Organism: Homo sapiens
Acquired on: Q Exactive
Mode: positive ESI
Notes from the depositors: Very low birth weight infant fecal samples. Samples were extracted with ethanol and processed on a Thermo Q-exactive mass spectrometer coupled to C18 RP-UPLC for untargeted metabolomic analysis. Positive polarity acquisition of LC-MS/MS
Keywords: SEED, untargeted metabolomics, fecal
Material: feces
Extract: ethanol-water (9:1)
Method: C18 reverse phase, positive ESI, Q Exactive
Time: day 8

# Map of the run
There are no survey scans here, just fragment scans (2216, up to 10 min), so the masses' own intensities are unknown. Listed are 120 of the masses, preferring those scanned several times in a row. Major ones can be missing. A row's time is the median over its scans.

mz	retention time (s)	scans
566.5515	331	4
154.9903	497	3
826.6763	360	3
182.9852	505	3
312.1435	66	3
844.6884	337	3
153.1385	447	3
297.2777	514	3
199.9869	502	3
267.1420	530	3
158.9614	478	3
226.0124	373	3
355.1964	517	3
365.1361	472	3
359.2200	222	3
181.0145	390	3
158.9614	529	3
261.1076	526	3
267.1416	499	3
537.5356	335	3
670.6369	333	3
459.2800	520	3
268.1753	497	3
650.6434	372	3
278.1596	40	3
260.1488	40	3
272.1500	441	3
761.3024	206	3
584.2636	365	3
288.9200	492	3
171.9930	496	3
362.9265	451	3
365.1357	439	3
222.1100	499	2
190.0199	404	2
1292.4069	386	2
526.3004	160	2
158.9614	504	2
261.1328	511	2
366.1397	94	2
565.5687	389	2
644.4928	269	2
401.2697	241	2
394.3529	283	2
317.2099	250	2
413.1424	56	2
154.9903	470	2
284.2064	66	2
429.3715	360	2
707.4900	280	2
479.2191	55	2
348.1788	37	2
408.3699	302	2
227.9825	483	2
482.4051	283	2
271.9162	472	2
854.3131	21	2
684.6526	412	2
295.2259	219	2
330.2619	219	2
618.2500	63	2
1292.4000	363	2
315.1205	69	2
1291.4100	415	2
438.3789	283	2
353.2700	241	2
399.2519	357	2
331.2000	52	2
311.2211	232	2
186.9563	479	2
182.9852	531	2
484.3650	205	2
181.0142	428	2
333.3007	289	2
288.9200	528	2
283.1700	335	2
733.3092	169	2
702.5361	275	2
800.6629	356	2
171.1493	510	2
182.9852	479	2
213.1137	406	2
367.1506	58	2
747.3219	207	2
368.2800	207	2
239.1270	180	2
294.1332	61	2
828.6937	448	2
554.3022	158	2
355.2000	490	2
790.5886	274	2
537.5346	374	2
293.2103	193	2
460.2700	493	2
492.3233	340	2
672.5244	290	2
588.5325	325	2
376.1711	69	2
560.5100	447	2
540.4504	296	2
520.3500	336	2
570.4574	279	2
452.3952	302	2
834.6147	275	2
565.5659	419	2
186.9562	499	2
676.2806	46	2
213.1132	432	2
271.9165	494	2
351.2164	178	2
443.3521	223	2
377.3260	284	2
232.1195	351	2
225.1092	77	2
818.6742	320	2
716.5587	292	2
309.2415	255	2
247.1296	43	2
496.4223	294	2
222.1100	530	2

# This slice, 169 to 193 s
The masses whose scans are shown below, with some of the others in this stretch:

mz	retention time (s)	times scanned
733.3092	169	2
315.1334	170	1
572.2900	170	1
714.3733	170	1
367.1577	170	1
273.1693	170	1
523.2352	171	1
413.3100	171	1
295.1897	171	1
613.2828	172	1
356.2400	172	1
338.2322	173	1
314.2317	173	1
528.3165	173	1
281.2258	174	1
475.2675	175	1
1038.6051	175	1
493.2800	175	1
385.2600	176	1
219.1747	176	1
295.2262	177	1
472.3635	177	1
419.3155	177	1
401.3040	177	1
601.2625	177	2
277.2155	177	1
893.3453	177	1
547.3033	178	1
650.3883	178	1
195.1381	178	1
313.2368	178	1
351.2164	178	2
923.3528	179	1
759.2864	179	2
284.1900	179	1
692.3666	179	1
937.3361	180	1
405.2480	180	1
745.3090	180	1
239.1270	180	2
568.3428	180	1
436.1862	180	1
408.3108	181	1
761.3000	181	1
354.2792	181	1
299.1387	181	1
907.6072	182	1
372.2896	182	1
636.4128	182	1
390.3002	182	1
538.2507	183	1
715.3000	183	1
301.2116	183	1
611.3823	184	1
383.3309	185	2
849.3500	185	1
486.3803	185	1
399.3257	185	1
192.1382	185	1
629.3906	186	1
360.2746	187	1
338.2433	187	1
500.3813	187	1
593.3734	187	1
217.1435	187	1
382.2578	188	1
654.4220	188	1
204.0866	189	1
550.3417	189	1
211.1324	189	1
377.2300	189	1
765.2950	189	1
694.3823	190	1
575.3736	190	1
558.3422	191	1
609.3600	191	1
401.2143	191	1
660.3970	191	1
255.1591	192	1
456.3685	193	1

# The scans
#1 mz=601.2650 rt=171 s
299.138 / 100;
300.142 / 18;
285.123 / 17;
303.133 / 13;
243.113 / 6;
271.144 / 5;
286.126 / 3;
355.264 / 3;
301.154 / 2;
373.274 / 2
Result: The ion is C33H37N4O7+. Class: Tetrapyrroles and derivatives.

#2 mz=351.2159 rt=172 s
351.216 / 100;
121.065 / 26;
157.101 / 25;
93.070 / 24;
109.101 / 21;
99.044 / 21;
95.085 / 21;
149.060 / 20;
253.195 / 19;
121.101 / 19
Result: Assigned ions: 157.101 C12H13+, 121.065 C8H9O+, 93.070 C7H9+. Likely formula C20H30O5 ([M+H]+, ion C20H31O5+).

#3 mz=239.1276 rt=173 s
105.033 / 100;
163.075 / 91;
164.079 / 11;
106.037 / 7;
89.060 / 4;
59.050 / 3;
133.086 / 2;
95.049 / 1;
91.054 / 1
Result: Fragment formulas: 163.075 C10H11O2+, 105.033 C7H5O+. Likely formula C13H18O4 ([M+H]+, ion C13H19O4+).

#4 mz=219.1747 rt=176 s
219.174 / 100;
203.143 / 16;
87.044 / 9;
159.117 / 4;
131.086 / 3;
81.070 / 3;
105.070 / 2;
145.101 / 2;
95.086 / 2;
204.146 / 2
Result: Peaks explained: 203.143 C14H19O+, 159.117 C12H15+, 131.086 C10H11+, 81.070 C6H9+. Likely 3,5-Di-tert-butyl-4-hydroxybenzyl alcohol, CC(C)(C)c1cc(CO)cc(C(C)(C)C)c1O (C15H24O2, [M+H-H2O]+).
Possible structures for C15H24O2 [M+H-H2O]+ (probability):
3,5-Di-tert-butyl-4-hydroxybenzyl alcohol, CC(C)(C)c1cc(CO)cc(C(C)(C)C)c1O, p=0.80
something else, p=0.20

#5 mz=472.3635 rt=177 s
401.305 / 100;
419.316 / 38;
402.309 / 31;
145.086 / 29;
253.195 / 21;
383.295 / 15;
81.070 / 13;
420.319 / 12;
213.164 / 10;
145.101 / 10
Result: Likely formula C26H46O6 ([M+NH4]+, ion C26H50NO6+). Class: Steroids and steroid derivatives.
Possible structures for C26H46O6 [M+NH4]+ (probability):
27-Norcholestanehexol, CC(CCC(O)C(O)CO)C1CCC2C3C(O)CC4CC(O)CCC4(C)C3CC(O)C12C, p=0.44
something else, p=0.56

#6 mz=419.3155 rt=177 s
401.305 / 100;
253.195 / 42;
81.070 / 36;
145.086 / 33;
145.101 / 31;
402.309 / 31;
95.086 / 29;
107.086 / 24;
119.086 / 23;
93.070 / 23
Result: Comes out with scan 5, and the two masses fit one molecule, C26H46O6, as [M+NH4]+ there and [M+H-2H2O]+ here. The ion is then C26H43O4+.

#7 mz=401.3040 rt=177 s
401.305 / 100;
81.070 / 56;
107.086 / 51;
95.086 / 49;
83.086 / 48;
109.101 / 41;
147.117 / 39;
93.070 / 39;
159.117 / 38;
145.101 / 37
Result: Peaks explained: 107.086 C8H11+, 95.086 C7H11+, 81.070 C6H9+. The ion is C26H41O3+.

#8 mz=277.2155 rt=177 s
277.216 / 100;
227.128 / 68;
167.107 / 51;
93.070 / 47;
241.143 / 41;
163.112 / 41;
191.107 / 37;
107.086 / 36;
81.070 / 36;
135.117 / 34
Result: Fragment formulas: 167.107 C10H15O2+, 93.070 C7H9+. The ion is C18H29O2+. Possibly formed in the source.

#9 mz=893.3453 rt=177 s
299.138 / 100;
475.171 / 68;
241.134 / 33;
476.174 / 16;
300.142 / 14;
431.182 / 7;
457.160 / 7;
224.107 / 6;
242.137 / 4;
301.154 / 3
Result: Assigned ions: 299.138 C17H19N2O3+, 241.134 C15H17N2O+. Likely formula C44H52N4O16 ([M+H]+, ion C44H53N4O16+).
Possible structures for C44H52N4O16 [M+H]+ (probability):
C=CC1=C(C)C(=Cc2c(C)c(CCC(=O)O)c(Cc3[nH]c(C=C4NC(=O)C(C)=C4C=C)c(C)c3CCC(=O)OC3OCC(O)C(O)C3O)n2C2OC(C(=O)O)C(O)C(O)C2O)NC1=O (in silico), p=0.04
C=CC1=C(C)C(=Cc2[nH]c(Cc3[nH]c(C=C4NC(=O)C(C)=C4C=C)c(C)c3CCC(=O)OC3OCC(O)C(O)C3O)c(CCC(=O)OC3OC(C(=O)O)C(O)C(O)C3O)c2C)NC1=O (in silico), p=0.03
C=CC1=C(C)C(=Cc2c(C)c(CCC(=O)O)c(Cc3[nH]c(C=C4NC(=O)C(C)=C4C=C)c(C)c3CCC(=O)OC3OC(C(=O)O)C(O)C(O)C3O)n2C2OC(CO)C(O)C2O)NC1=O (in silico), p=0.03
something else, p=0.90

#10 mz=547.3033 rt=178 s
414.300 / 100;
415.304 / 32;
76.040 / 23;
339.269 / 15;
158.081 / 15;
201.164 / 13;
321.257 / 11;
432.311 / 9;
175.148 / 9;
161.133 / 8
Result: Assigned product ions: 339.269 C24H35O+, 76.040 C2H6NO2+. [M+NH4]+ of C26H43NO8S; a weak lead is CC(CCC(=O)NCC(=O)O)C1CCC2C3C(O)CC4CC(OS(=O)(=O)O)CCC4(C)C3CCC12C or something close to it.
Possible structures for C26H43NO8S [M+NH4]+ (probability):
CC(CCC(=O)NCC(=O)O)C1CCC2C3C(O)CC4CC(OS(=O)(=O)O)CCC4(C)C3CCC12C, p=0.21
glycodeoxycholic acid 3-sulfate, CC(CCC(=O)NCC(=O)O)C1CCC2C3CCC4CC(OS(=O)(=O)O)CCC4(C)C3CC(O)C12C, p=0.05
glycochenodeoxycholic acid 7-sulfate, CC(CCC(=O)NCC(=O)O)C1CCC2C3C(OS(=O)(=O)O)CC4CC(O)CCC4(C)C3CCC12C, p=0.03
something else, p=0.71

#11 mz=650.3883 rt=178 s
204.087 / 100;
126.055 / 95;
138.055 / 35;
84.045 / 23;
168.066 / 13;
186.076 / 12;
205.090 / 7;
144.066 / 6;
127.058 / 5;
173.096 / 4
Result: Fragments: 204.087 C8H14NO5+, 126.055 C6H8NO2+. The ion is C35H56NO10+.

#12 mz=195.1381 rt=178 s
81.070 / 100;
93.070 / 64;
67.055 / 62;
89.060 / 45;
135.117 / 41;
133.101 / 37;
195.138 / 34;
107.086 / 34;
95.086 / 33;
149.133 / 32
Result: The ion is C12H19O2+.

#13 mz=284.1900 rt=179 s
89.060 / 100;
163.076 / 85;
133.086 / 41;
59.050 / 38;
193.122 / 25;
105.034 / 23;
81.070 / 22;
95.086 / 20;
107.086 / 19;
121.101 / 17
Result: By mass alone: 121.101 C9H13+, 107.086 C8H11+, 95.086 C7H11+, 81.070 C6H9+, 59.050 C3H7O+. Formula: undetermined. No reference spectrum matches.

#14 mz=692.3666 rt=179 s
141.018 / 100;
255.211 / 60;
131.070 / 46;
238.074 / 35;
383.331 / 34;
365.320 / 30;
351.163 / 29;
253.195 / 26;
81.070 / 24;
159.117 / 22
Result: By mass alone: 159.117 C12H15+, 81.070 C6H9+. Formula: undetermined. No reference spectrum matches.

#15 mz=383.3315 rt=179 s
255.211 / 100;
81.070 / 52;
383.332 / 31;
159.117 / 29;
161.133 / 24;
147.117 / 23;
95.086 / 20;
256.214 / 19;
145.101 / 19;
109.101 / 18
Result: Assigned product ions: 255.211 C19H27+, 81.070 C6H9+. The ion is C27H43O+. Class: Steroids and steroid derivatives.

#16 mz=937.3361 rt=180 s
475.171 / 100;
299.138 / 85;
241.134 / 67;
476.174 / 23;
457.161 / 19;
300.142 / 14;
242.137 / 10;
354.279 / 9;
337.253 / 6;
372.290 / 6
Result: [M+H]+ of C45H52N4O18; a weak lead is Bilirubin diglucuronide, C=CC1=C(C)C(=Cc2[nH]c(Cc3[nH]c(C=C4NC(=O)C(C)=C4C=C)c(C)c3CCC(=O)OC3OC(C(=O)O)C(O)C(O)C3O)c(CCC(=O)OC3OC(C(=O)O)C(O)C(O)C3O)c2C)NC1=O or something close to it. Class: Tetrapyrroles and derivatives.
Possible structures for C45H52N4O18 [M+H]+ (probability):
Bilirubin diglucuronide, C=CC1=C(C)C(=Cc2[nH]c(Cc3[nH]c(C=C4NC(=O)C(C)=C4C=C)c(C)c3CCC(=O)OC3OC(C(=O)O)C(O)C(O)C3O)c(CCC(=O)OC3OC(C(=O)O)C(O)C(O)C3O)c2C)NC1=O, p=0.27
C=CC1=C(C)C(=Cc2[nH]c(Cc3[nH]c(C=C4NC(=O)C(C)=C4C=C)c(C)c3CCC(=O)OC3C(O)C(O)OC(C(=O)O)C3O)c(CCC(=O)OC3C(O)C(O)OC(C(=O)O)C3O)c2C)NC1=O, p=0.03
something else, p=0.70

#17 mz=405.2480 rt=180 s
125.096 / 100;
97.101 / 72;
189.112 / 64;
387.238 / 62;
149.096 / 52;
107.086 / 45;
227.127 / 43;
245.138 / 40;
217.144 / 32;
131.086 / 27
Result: Precursor loses H2O to 387.238. Fragments: 125.096 C8H13O+, 97.101 C7H13+. Ion formula probably C20H37O8+.

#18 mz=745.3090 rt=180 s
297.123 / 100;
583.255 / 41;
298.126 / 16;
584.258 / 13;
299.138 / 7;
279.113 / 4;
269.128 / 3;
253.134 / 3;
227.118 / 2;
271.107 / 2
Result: Precursor loses C6H10O5 to 583.255. Fragment formulas: 299.138 C17H19N2O3+, 297.123 C17H17N2O3+. Ion formula probably C39H45N4O11+.

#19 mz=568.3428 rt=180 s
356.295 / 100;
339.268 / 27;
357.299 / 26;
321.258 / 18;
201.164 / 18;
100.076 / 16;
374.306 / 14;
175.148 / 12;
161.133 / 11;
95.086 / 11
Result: Assigned ions: 356.295 C24H38NO+, 339.268 C24H35O+, 201.164 C15H21+, 100.076 C5H10NO+. Likely formula C30H49NO9 ([M+H]+, ion C30H50NO9+).
Possible structures for C30H49NO9 [M+H]+ (probability):
CC(CCC(N)=O)C1CCC2C3C(O)CC4CC(OC5OC(C(=O)O)C(O)C(O)C5O)CCC4(C)C3CCC12C (in silico), p=0.17
something else, p=0.83

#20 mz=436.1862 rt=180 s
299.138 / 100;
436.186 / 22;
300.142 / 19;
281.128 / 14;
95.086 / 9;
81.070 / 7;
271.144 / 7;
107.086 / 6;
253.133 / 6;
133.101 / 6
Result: Fragment formulas: 299.138 C17H19N2O3+, 281.128 C17H17N2O2+. Likely formula C24H25N3O5 ([M+H]+, ion C24H26N3O5+).

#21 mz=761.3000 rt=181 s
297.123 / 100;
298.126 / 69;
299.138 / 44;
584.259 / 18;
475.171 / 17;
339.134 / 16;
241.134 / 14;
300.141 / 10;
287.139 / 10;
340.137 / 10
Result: Fragment formulas: 475.171 C23H27N2O9+, 339.134 C19H19N2O4+, 299.138 C17H19N2O3+, 297.123 C17H17N2O3+. Likely formula C39H44N4O12 ([M+H]+, ion C39H45N4O12+). Class: Tetrapyrroles and derivatives.
Possible structures for C39H44N4O12 [M+H]+ (probability):
Bilirubin glucuronide, C=CC1=C(C)C(=Cc2[nH]c(Cc3[nH]c(C=C4NC(=O)C(C)=C4C=C)c(C)c3CCC(=O)O)c(CCC(=O)OC3OC(C(=O)O)C(O)C(O)C3O)c2C)NC1=O, p=0.22
mono(glucosyluronic acid)bilirubin, C=CC1=C(C)C(=Cc2[nH]c(Cc3[nH]c(C=C4NC(=O)C(C)=C4C=C)c(C)c3CCC(=O)OC3OC(C(=O)O)C(O)C(O)C3O)c(CCC(=O)O)c2C)NC1=O, p=0.11
C=CC1=C(C)C(=Cc2[nH]c(Cc3[nH]c(C=C4NC(=O)C(C)=C4C=C)c(C)c3CCC(=O)O)c(CCC(=O)OC3C(O)OC(C(=O)O)C(O)C3O)c2C)NC1=O, p=0.05
C=CC1=C(C)C(=Cc2[nH]c(Cc3[nH]c(C=C4NC(=O)C(C)=C4C=C)c(C)c3CCC(=O)OC3C(O)C(O)OC(C(=O)O)C3O)c(CCC(=O)O)c2C)NC1=O, p=0.04
C=CC1=CC(=CC2=NC(=Cc3c(CCC(=O)O)c(C)c(C=C4NC(=O)C(C)C4=CC)n3C3OC(C(=O)O)C(O)C(O)C3O)C(CCC(=O)CO)=C2C)NC1=O (in silico), p=0.03
something else, p=0.55

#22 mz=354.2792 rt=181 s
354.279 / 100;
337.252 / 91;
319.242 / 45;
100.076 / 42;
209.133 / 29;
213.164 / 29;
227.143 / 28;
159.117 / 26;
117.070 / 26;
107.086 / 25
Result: Ion formula probably C24H36NO+. Another ion of the same compound would help confirm this.

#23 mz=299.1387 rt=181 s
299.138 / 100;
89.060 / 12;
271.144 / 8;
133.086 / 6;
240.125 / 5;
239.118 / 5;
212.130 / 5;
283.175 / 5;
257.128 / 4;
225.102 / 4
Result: Fragments: 271.144 C16H19N2O2+, 257.128 C15H17N2O2+, 239.118 C15H15N2O+, 225.102 C14H13N2O+. The ion is C17H19N2O3+. Possibly formed in the source.

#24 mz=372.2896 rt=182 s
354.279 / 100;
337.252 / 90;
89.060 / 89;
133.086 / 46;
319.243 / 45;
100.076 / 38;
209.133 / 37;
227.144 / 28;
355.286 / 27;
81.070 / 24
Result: Assigned product ions: 354.279 C24H36NO+, 337.252 C24H33O+, 319.243 C24H31+, 227.144 C16H19O+, 100.076 C5H10NO+, 81.070 C6H9+. The ion is C24H38NO2+. Class: Steroids and steroid derivatives.

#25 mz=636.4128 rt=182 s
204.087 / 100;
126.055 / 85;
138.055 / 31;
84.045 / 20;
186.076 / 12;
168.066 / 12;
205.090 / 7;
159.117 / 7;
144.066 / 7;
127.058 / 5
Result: By mass alone: 159.117 C12H15+, 144.066 C6H10NO3+, 84.045 C4H6NO+. Possible markers: 84.045 (glutamate or glutamine fragment). Candidate ion formulas, none certain: C35H58NO9+ 0.18. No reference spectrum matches.

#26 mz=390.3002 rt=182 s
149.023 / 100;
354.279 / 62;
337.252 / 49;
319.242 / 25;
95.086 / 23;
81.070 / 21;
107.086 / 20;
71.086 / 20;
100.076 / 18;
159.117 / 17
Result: Assigned ions: 354.279 C24H36NO+, 337.252 C24H33O+, 319.242 C24H31+, 149.023 C8H5O3+, 95.086 C7H11+, 81.070 C6H9+. The ion is C24H40NO3+. Class: Steroids and steroid derivatives.

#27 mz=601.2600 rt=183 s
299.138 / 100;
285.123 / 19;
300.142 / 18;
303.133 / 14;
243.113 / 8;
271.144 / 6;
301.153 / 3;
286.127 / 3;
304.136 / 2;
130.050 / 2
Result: Assigned product ions: 299.138 C17H19N2O3+, 285.123 C16H17N2O3+. The ion is C33H37N4O7+. Class: Tetrapyrroles and derivatives.

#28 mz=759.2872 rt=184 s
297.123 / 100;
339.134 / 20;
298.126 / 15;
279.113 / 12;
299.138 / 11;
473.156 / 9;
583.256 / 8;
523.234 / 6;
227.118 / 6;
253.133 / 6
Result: Assigned ions: 339.134 C19H19N2O4+, 297.123 C17H17N2O3+. Likely formula C39H42N4O12 ([M+H]+, ion C39H43N4O12+). Class: Tetrapyrroles and derivatives.

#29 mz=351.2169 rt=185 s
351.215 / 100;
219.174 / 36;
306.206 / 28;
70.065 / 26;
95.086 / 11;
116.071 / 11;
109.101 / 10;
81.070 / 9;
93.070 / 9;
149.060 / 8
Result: Precursor loses C5H8O4 to 219.174. By mass alone: 116.071 C5H10NO2+, 109.101 C8H13+, 95.086 C7H11+, 81.070 C6H9+, 70.065 C4H8N+. Possible markers: 70.065 (proline immonium). Formula: undetermined. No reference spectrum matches.

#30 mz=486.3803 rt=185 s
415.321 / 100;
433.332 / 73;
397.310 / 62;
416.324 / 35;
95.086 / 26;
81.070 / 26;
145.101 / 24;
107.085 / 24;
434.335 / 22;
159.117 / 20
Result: Fragments: 433.332 C27H45O4+, 415.321 C27H43O3+, 397.310 C27H41O2+. Ion formula probably C27H52NO6+.

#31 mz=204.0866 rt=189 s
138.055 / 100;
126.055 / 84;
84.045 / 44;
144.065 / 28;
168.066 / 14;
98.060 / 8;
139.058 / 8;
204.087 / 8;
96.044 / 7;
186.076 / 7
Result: Fragment formulas: 138.055 C7H8NO2+, 126.055 C6H8NO2+, 84.045 C4H6NO+. The ion is C8H14NO5+. Possibly formed in the source.

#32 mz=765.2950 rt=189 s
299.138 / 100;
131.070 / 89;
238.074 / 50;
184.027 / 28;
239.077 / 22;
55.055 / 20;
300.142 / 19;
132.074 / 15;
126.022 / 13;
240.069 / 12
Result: By mass alone: 55.055 C4H7+. Formula: undetermined. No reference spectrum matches.

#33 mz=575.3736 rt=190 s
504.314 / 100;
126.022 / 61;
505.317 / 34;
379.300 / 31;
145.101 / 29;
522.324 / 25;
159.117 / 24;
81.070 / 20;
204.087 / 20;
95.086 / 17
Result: [M+NH4]+ of C29H51NO7S; a weak lead is CC(CCCC(C)C1CCC2C3C(O)CC4CC(O)CCC4(C)C3CC(O)C12C)C(=O)NCCS(=O)(=O)O or something close to it.
Possible structures for C29H51NO7S [M+NH4]+ (probability):
CC(CCCC(C)C1CCC2C3C(O)CC4CC(O)CCC4(C)C3CC(O)C12C)C(=O)NCCS(=O)(=O)O, p=0.25
something else, p=0.75

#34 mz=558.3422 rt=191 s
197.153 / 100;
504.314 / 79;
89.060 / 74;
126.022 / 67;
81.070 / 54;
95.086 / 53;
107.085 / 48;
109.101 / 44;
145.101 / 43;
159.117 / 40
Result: Ion formula probably C29H52NO7S+. Another ion of the same compound would help confirm this.

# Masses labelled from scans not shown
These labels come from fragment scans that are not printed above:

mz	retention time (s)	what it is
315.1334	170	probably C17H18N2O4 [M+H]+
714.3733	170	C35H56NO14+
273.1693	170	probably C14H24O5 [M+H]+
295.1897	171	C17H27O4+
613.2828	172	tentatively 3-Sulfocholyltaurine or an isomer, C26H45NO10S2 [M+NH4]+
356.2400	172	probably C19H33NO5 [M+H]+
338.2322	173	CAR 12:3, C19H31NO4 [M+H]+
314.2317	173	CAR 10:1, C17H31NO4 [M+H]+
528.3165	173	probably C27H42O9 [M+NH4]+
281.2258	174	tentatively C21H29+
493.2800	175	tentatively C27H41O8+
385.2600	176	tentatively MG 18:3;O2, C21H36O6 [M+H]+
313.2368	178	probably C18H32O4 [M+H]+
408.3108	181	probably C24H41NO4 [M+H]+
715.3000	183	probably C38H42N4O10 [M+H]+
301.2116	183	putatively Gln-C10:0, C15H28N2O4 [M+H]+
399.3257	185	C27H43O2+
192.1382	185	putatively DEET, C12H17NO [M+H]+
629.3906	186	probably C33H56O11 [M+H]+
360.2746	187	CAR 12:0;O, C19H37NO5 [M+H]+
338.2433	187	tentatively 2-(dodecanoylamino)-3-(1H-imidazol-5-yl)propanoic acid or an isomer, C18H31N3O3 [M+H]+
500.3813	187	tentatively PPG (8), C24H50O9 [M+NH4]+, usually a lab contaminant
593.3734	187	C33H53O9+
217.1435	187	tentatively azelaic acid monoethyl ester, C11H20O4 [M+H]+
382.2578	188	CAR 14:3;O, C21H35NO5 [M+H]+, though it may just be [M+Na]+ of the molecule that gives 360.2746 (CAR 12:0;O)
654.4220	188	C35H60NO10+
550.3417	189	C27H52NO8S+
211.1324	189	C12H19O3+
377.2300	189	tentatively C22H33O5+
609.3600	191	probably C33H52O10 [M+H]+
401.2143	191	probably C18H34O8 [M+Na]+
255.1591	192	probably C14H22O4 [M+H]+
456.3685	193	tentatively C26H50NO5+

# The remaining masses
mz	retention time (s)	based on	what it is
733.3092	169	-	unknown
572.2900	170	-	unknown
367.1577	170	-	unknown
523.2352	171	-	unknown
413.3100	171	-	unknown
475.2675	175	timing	probably [M+H-2H2O]+ of the molecule that gives 528.3165 (C27H42O9)
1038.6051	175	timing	probably [2M+NH4]+ of the molecule that gives 528.3165 (C27H42O9)
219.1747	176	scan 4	likely 3,5-Di-tert-butyl-4-hydroxybenzyl alcohol, C15H24O2 [M+H-H2O]+, usually a lab contaminant
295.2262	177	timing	probably [M+H-H2O]+ of the molecule that gives 313.2368 (C18H32O4)
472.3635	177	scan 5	probably C26H46O6 [M+NH4]+
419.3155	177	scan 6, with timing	probably [M+H-2H2O]+ of the molecule that gives 472.3635 (C26H46O6)
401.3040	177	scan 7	C26H41O3+
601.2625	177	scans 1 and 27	C33H37N4O7+
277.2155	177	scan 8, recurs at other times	C18H29O2+ (perhaps background, or a peak's tail)
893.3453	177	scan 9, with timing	probably C44H52N4O16 [M+H]+, though it may just be [2M+Na]+ of the molecule that gives 436.1862 (C24H25N3O5)
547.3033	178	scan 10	tentatively CC(CCC(=O)NCC(=O)O)C1CCC2C3C(O)CC4CC(OS(=O)(=O)O)CCC4(C)C3CCC12C or an isomer, C26H43NO8S [M+NH4]+
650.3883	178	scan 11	C35H56NO10+
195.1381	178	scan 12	C12H19O2+
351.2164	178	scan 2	probably C20H30O5 [M+H]+
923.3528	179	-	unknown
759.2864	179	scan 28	probably C39H42N4O12 [M+H]+
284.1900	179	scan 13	unknown
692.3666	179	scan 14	unknown
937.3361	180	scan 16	tentatively Bilirubin diglucuronide or an isomer, C45H52N4O18 [M+H]+
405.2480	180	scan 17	tentatively C20H37O8+
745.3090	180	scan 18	tentatively C39H45N4O11+
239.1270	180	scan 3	probably C13H18O4 [M+H]+
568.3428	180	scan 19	probably C30H49NO9 [M+H]+
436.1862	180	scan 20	probably C24H25N3O5 [M+H]+
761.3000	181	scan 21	probably C39H44N4O12 [M+H]+
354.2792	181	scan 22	tentatively C24H36NO+
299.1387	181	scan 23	C17H19N2O3+
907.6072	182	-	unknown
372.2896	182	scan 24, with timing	probably [M+H-2H2O]+ of the molecule that gives 408.3108 (C24H41NO4)
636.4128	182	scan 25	unknown
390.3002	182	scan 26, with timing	probably [M+H-H2O]+ of the molecule that gives 408.3108 (C24H41NO4)
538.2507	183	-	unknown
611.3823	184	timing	probably [M+H-H2O]+ of the molecule that gives 629.3906 (C33H56O11)
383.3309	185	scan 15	C27H43O+
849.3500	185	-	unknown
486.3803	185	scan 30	tentatively C27H52NO6+
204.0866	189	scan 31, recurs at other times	C8H14NO5+ (perhaps background, or a peak's tail)
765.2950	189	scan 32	unknown
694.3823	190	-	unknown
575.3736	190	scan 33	tentatively CC(CCCC(C)C1CCC2C3C(O)CC4CC(O)CCC4(C)C3CC(O)C12C)C(=O)NCCS(=O)(=O)O or an isomer, C29H51NO7S [M+NH4]+
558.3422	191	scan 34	tentatively C29H52NO7S+
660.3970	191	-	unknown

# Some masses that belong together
- At 173 s, 3 masses probably come from one molecule, C27H42O9: 528.3165 [M+NH4]+, 475.2675 [M+H-2H2O]+ and 1038.6051 [2M+NH4]+.
- At 177 s, 2 masses probably come from one molecule, C26H46O6: 472.3635 [M+NH4]+ and 419.3155 [M+H-2H2O]+.
- At 178 s, 2 masses probably come from one molecule, C18H32O4: 313.2368 [M+H]+ and 295.2262 [M+H-H2O]+.
- At 181 s, 3 masses probably come from one molecule, C24H41NO4: 408.3108 [M+H]+, 390.3002 [M+H-H2O]+ and 372.2896 [M+H-2H2O]+.
- At 186 s, 2 masses probably come from one molecule, C33H56O11: 629.3906 [M+H]+ and 611.3823 [M+H-H2O]+.